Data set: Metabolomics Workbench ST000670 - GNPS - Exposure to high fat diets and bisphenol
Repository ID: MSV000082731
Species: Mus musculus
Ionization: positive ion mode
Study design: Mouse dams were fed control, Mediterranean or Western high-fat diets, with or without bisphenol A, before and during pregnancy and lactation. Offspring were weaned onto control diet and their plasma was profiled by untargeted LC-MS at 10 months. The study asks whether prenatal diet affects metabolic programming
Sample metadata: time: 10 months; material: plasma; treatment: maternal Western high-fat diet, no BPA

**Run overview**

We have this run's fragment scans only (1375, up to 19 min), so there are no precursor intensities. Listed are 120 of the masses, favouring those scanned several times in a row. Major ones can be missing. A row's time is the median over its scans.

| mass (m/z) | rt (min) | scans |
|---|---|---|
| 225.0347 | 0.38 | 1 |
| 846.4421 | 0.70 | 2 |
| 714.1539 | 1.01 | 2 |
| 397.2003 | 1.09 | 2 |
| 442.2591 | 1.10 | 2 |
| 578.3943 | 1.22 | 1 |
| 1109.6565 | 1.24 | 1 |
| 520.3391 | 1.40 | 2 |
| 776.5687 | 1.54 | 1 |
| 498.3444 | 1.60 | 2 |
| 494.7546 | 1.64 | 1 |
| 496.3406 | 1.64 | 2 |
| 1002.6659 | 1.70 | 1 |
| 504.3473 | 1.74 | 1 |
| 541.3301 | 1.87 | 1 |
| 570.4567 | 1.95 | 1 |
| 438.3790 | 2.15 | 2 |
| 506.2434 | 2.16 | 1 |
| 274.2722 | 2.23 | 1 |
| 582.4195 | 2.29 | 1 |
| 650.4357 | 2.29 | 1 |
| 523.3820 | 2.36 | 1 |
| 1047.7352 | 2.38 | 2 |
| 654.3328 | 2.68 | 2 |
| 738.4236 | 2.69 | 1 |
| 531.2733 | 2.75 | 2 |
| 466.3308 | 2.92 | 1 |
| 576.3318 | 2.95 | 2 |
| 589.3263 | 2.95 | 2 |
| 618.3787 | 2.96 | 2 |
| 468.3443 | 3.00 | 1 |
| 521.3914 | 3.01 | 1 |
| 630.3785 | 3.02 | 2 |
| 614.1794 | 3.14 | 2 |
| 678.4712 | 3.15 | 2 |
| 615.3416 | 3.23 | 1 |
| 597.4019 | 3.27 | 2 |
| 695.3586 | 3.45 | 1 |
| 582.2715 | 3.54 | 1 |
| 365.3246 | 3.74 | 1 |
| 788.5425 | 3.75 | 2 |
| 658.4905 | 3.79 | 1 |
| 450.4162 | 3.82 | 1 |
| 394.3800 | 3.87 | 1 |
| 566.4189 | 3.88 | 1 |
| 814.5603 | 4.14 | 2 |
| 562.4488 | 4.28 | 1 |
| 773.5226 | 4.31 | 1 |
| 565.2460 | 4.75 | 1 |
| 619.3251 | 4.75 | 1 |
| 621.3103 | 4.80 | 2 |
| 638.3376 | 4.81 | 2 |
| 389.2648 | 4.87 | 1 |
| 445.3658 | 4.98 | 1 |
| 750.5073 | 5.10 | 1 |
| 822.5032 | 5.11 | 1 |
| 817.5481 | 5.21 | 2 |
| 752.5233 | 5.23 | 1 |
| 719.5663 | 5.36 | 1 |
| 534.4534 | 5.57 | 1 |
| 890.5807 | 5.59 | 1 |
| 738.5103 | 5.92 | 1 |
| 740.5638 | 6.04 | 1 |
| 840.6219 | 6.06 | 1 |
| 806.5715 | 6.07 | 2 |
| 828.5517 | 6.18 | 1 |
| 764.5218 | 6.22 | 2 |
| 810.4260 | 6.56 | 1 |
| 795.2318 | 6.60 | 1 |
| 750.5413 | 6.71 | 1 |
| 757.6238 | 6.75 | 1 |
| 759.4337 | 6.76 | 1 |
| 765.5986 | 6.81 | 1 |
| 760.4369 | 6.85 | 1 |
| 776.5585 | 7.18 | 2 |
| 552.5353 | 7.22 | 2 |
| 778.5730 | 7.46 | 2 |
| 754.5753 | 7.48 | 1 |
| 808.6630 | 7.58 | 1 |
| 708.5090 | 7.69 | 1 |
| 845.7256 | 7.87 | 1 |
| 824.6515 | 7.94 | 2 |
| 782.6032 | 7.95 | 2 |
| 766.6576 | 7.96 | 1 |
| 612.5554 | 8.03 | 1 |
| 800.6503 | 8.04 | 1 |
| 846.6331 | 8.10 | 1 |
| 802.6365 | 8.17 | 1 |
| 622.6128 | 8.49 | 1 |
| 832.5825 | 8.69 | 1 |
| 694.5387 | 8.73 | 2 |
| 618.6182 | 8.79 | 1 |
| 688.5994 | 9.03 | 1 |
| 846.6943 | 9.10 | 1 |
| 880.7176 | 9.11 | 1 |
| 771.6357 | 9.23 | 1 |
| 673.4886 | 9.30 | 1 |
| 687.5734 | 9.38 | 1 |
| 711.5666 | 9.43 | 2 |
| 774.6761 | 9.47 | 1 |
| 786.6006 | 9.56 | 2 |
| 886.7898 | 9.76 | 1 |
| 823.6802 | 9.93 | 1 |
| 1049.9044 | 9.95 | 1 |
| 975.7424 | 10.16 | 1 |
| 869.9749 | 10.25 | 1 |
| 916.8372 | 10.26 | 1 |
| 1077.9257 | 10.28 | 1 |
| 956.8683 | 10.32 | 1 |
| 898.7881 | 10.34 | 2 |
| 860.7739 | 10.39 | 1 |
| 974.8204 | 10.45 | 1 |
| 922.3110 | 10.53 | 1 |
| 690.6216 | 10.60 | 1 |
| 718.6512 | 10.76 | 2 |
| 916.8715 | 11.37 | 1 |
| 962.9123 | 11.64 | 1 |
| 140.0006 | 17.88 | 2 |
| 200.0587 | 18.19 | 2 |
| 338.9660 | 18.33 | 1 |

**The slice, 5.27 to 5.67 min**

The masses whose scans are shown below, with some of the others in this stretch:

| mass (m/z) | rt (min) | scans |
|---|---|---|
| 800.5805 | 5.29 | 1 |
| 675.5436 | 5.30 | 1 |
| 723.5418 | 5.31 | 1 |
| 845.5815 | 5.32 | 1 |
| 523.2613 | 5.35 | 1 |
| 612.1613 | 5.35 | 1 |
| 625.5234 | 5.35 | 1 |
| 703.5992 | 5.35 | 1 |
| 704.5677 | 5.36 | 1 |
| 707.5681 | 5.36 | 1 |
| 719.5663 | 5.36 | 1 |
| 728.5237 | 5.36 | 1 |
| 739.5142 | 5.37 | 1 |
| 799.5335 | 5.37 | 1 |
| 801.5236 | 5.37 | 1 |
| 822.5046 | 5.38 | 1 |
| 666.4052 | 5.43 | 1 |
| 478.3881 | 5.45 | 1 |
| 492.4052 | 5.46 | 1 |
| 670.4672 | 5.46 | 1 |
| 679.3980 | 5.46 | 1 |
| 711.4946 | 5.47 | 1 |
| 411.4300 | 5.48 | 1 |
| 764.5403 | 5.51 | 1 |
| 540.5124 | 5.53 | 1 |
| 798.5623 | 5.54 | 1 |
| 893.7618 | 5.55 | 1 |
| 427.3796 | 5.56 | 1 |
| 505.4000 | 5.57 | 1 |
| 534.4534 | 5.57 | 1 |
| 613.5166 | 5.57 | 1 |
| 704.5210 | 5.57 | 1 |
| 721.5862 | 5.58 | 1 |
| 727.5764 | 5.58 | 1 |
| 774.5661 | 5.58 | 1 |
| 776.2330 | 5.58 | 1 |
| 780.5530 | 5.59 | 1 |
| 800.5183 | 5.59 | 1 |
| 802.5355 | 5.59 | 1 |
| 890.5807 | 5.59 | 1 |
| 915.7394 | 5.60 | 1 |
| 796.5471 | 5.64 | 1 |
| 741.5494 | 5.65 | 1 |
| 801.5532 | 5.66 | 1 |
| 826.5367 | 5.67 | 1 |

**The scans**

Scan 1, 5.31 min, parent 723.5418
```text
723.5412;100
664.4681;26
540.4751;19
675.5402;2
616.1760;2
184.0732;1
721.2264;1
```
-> A weak lead: SM 34:2;O2, C39H77N2O6P, [M+Na]+. Estimated probability 0.56.
Peaks:
723.5412 precursor
664.4681 C36H68NNaO6P+

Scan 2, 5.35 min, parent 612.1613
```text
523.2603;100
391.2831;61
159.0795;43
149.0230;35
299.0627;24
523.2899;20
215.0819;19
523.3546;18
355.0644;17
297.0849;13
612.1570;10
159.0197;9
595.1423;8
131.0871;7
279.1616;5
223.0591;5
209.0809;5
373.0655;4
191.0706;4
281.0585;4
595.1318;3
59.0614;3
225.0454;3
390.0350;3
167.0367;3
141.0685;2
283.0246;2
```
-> Likely siloxane background ion. This scan alone may not settle the call. Estimated probability 0.93.

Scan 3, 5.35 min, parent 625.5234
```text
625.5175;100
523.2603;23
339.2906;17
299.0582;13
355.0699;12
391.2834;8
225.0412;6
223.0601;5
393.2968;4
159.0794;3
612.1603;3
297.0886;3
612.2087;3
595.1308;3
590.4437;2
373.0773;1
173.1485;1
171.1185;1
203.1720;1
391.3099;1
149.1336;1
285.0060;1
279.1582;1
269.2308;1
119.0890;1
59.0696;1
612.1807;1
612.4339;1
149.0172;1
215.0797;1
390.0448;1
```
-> Likely siloxane background ion. Estimated probability 0.95.

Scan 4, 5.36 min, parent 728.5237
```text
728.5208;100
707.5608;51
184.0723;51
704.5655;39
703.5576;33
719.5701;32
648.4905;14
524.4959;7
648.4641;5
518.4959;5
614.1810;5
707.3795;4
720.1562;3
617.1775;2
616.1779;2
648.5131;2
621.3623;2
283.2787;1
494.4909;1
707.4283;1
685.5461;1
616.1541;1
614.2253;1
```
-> Level 3: PC 32:3 | C40H74NO8P | [M+H]+. Sum composition; the individual chains are not resolved.
Peaks:
728.5208 precursor
648.4905 C35H71NO7P+
648.4641 C34H67NO8P+
184.0723 C5H15NO4P+

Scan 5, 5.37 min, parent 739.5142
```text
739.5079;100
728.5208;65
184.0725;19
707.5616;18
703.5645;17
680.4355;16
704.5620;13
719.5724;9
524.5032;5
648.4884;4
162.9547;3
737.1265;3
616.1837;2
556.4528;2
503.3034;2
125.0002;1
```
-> Elutes with scan 1, and the two masses fit one molecule, C39H77N2O6P, as [M+Na]+ there and [M+K]+ here. The ion is then C39H77KN2O6P+.

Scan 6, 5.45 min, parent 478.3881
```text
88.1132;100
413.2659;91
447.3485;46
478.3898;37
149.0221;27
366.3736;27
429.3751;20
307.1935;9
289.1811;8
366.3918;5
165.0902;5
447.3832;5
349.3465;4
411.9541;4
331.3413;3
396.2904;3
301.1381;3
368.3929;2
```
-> Ion formula probably C29H52NO4+. This scan alone may not settle the call. Estimated probability 0.76.
Peaks:
478.3898 precursor
447.3485 C28H47O4+
366.3736 C24H48NO+
349.3465 C24H45O+
165.0902 C10H13O2+
149.0221 C8H5O3+
88.1132 C5H14N+

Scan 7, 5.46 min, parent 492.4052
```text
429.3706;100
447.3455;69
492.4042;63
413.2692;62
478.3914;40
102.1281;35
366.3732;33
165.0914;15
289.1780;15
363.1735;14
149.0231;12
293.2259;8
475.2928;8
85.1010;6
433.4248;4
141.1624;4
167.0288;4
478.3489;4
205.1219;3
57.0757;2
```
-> Ion formula probably C30H54NO4+. Estimated probability 0.55.
Peaks:
492.4042 precursor
478.3914 C29H52NO4+
447.3455 C28H47O4+
429.3706 C29H49O2+
366.3732 C24H48NO+
165.0914 C10H13O2+
149.0231 C8H5O3+
141.1624 C10H21+
102.1281 C6H16N+
85.1010 C6H13+

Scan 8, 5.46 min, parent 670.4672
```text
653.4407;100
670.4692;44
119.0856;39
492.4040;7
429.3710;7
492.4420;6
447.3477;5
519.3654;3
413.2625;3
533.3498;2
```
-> C40H64NO7+; most likely C40H60O7 as [M+NH4]+. No structure assigned. Estimated probability 0.77.
Peaks:
670.4692 precursor
653.4407 C40H61O7+
492.4420 C31H58NO3+
492.4040 C30H54NO4+
447.3477 C28H47O4+
429.3710 C29H49O2+
119.0856 C9H11+

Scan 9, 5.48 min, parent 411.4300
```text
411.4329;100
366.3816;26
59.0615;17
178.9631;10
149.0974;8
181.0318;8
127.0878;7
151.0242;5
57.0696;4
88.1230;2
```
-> Small ions: 59.0615 C2H7N2+, 57.0696 C4H9+.

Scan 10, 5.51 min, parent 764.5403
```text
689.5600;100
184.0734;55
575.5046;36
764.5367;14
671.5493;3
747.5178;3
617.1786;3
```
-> Ion formula probably C40H79NO10P+. This scan alone may not settle the call.

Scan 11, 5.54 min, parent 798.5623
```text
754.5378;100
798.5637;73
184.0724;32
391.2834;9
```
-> A weak lead: PC 36:4;O, C44H80NO9P, [M+H]+. Estimated probability 0.61.
Peaks:
798.5637 precursor
754.5378 C42H77NO8P+
391.2834 C24H39O4+
184.0724 C5H15NO4P+

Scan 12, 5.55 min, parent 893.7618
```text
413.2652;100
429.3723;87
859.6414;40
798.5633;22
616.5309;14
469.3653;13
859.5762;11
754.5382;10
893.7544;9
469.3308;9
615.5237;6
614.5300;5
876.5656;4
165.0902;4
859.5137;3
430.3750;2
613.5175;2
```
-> Ion formula probably C58H101O6+. Estimated probability 0.53.
Peaks:
893.7544 precursor
469.3653 C31H49O3+
469.3308 C30H45O4+
429.3723 C29H49O2+
413.2652 C26H37O4+

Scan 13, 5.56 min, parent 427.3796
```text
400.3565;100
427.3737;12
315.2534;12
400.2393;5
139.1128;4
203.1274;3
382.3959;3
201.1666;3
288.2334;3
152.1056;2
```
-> Composition C26H51O4+; not identified further. This scan alone may not settle the call. Estimated probability 0.93.
Structure candidates for C26H50O4 [M+H]+, most likely first:
Dioctyl sebacate, CCCCCCCCOC(=O)CCCCCCCCC(=O)OCCCCCCCC (29%)
bis (2ethylhexyl) sebacate, CCCCC(CC)COC(=O)CCCCCCCCC(=O)OCC(CC)CCCC (8%)
none of these (63%)
Peaks:
427.3737 precursor
315.2534 C18H35O4+

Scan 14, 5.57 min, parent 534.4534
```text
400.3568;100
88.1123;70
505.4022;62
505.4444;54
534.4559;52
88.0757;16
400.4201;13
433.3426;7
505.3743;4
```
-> Ion formula probably C33H60NO4+. This scan alone may not settle the call. Estimated probability 0.72.
Peaks:
534.4559 precursor
400.3568 C27H46NO+
88.1123 C5H14N+
88.0757 C4H10NO+

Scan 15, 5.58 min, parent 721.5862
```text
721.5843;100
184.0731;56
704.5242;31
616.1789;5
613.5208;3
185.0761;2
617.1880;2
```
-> Ion formula probably C39H82N2O7P+. Estimated probability 0.68.
Peaks:
721.5843 precursor
184.0731 C5H15NO4P+

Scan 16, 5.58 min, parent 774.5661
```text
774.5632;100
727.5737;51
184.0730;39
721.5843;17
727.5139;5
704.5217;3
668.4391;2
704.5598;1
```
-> Ion formula probably C42H81NO9P+.

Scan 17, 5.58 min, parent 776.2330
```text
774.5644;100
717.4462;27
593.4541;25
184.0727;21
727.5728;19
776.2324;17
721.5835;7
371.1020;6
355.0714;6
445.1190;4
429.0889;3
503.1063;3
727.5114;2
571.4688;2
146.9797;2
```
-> Likely siloxane background ion. This scan alone may not settle the call. Estimated probability 0.93.

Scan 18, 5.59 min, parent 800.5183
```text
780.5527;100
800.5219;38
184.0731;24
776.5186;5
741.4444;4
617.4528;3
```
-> Ion formula probably C44H76NNaO8P+. This ion alone may not settle the call. Much of the strong signal is not assigned to this ion.

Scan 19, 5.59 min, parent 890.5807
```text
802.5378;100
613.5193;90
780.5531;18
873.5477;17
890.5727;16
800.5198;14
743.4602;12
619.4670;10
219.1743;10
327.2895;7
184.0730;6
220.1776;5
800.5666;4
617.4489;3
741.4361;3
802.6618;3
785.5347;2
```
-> Ion formula probably C46H85NO13P+. This scan alone may not settle the call. Estimated probability 0.73.
Peaks:
890.5727 precursor
873.5477 C46H82O13P+
780.5531 C44H79NO8P+
619.4670 C34H68O7P+
613.5193 C40H69O4+
327.2895 C20H39O3+
219.1743 C15H23O+
184.0730 C5H15NO4P+

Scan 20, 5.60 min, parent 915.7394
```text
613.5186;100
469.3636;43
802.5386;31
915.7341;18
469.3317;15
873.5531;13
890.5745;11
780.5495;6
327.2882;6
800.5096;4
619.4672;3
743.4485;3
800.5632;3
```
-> Ion formula probably C58H100NaO6+. This scan alone may not settle the call. Estimated probability 0.79.
Peaks:
915.7341 precursor
327.2882 C20H39O3+

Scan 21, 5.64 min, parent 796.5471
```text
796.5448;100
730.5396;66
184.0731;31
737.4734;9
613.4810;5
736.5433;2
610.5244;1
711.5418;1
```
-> A weak lead: PC 34:2;O, C42H80NO9P, [M+Na]+. This ion alone may not settle the call. Estimated probability 0.68.
Peaks:
796.5448 precursor
737.4734 C39H71NaO9P+

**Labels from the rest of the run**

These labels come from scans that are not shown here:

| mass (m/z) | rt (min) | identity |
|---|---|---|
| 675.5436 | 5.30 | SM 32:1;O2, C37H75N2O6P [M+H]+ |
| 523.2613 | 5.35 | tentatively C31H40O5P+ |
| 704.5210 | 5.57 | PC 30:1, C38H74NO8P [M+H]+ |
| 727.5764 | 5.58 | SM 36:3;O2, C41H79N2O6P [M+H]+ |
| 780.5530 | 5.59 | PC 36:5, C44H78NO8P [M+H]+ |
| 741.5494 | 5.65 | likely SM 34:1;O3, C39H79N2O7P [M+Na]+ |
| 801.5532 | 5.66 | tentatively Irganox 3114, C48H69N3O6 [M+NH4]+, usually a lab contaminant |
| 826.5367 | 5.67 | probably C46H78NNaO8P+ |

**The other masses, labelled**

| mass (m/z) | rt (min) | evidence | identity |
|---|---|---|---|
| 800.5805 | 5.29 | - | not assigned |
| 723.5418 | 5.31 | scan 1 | tentatively SM 34:2;O2, C39H77N2O6P [M+Na]+ |
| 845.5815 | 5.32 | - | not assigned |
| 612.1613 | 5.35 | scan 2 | probably a siloxane background ion |
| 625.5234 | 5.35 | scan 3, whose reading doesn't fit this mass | not assigned |
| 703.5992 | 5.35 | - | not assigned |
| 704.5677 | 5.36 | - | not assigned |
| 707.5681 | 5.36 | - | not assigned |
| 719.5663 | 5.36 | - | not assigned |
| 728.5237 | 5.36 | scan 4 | PC 32:3, C40H74NO8P [M+H]+ |
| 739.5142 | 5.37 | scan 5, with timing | probably [M+K]+ of the molecule that gives 723.5418 (tentatively SM 34:2;O2) |
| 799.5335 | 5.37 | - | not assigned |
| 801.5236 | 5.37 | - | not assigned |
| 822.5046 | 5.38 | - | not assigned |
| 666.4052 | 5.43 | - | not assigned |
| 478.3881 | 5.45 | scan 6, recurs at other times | tentatively C29H52NO4+ (perhaps background, or a peak's tail) |
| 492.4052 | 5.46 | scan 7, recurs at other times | tentatively C30H54NO4+ (perhaps background, or a peak's tail) |
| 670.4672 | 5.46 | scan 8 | probably C40H60O7 [M+NH4]+ |
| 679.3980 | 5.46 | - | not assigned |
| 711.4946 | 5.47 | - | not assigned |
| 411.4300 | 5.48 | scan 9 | not assigned |
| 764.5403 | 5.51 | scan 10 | tentatively C40H79NO10P+ |
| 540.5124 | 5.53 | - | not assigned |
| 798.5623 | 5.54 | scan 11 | tentatively PC 36:4;O, C44H80NO9P [M+H]+ |
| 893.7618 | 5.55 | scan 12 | tentatively C58H101O6+ |
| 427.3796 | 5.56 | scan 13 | probably C26H51O4+ |
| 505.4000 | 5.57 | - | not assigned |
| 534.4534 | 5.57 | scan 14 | tentatively C33H60NO4+ |
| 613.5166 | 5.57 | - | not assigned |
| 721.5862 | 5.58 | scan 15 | tentatively C39H82N2O7P+ |
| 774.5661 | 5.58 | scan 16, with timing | probably [M+H]+ of the molecule that gives 796.5471 (tentatively PC 34:2;O) |
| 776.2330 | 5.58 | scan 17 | probably a siloxane background ion |
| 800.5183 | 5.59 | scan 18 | tentatively C44H76NNaO8P+ (the spectrum may be mixed) |
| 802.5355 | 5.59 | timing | probably [M+Na]+ of the molecule that gives 780.5530 (PC 36:5) |
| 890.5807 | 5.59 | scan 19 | tentatively C46H85NO13P+ |
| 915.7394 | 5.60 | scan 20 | tentatively C58H100NaO6+ |
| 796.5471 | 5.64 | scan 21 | tentatively PC 34:2;O, C42H80NO9P [M+Na]+ |

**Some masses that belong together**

- At 5.31 min, 2 masses probably come from one molecule, tentatively SM 34:2;O2 (C39H77N2O6P): 723.5418 [M+Na]+ and 739.5142 [M+K]+.
- At 5.59 min, 2 masses probably come from one molecule, PC 36:5 (C44H78NO8P): 780.5530 [M+H]+ and 802.5355 [M+Na]+.
- At 5.64 min, 2 masses probably come from one molecule, tentatively PC 34:2;O (C42H80NO9P): 796.5471 [M+Na]+ and 774.5661 [M+H]+.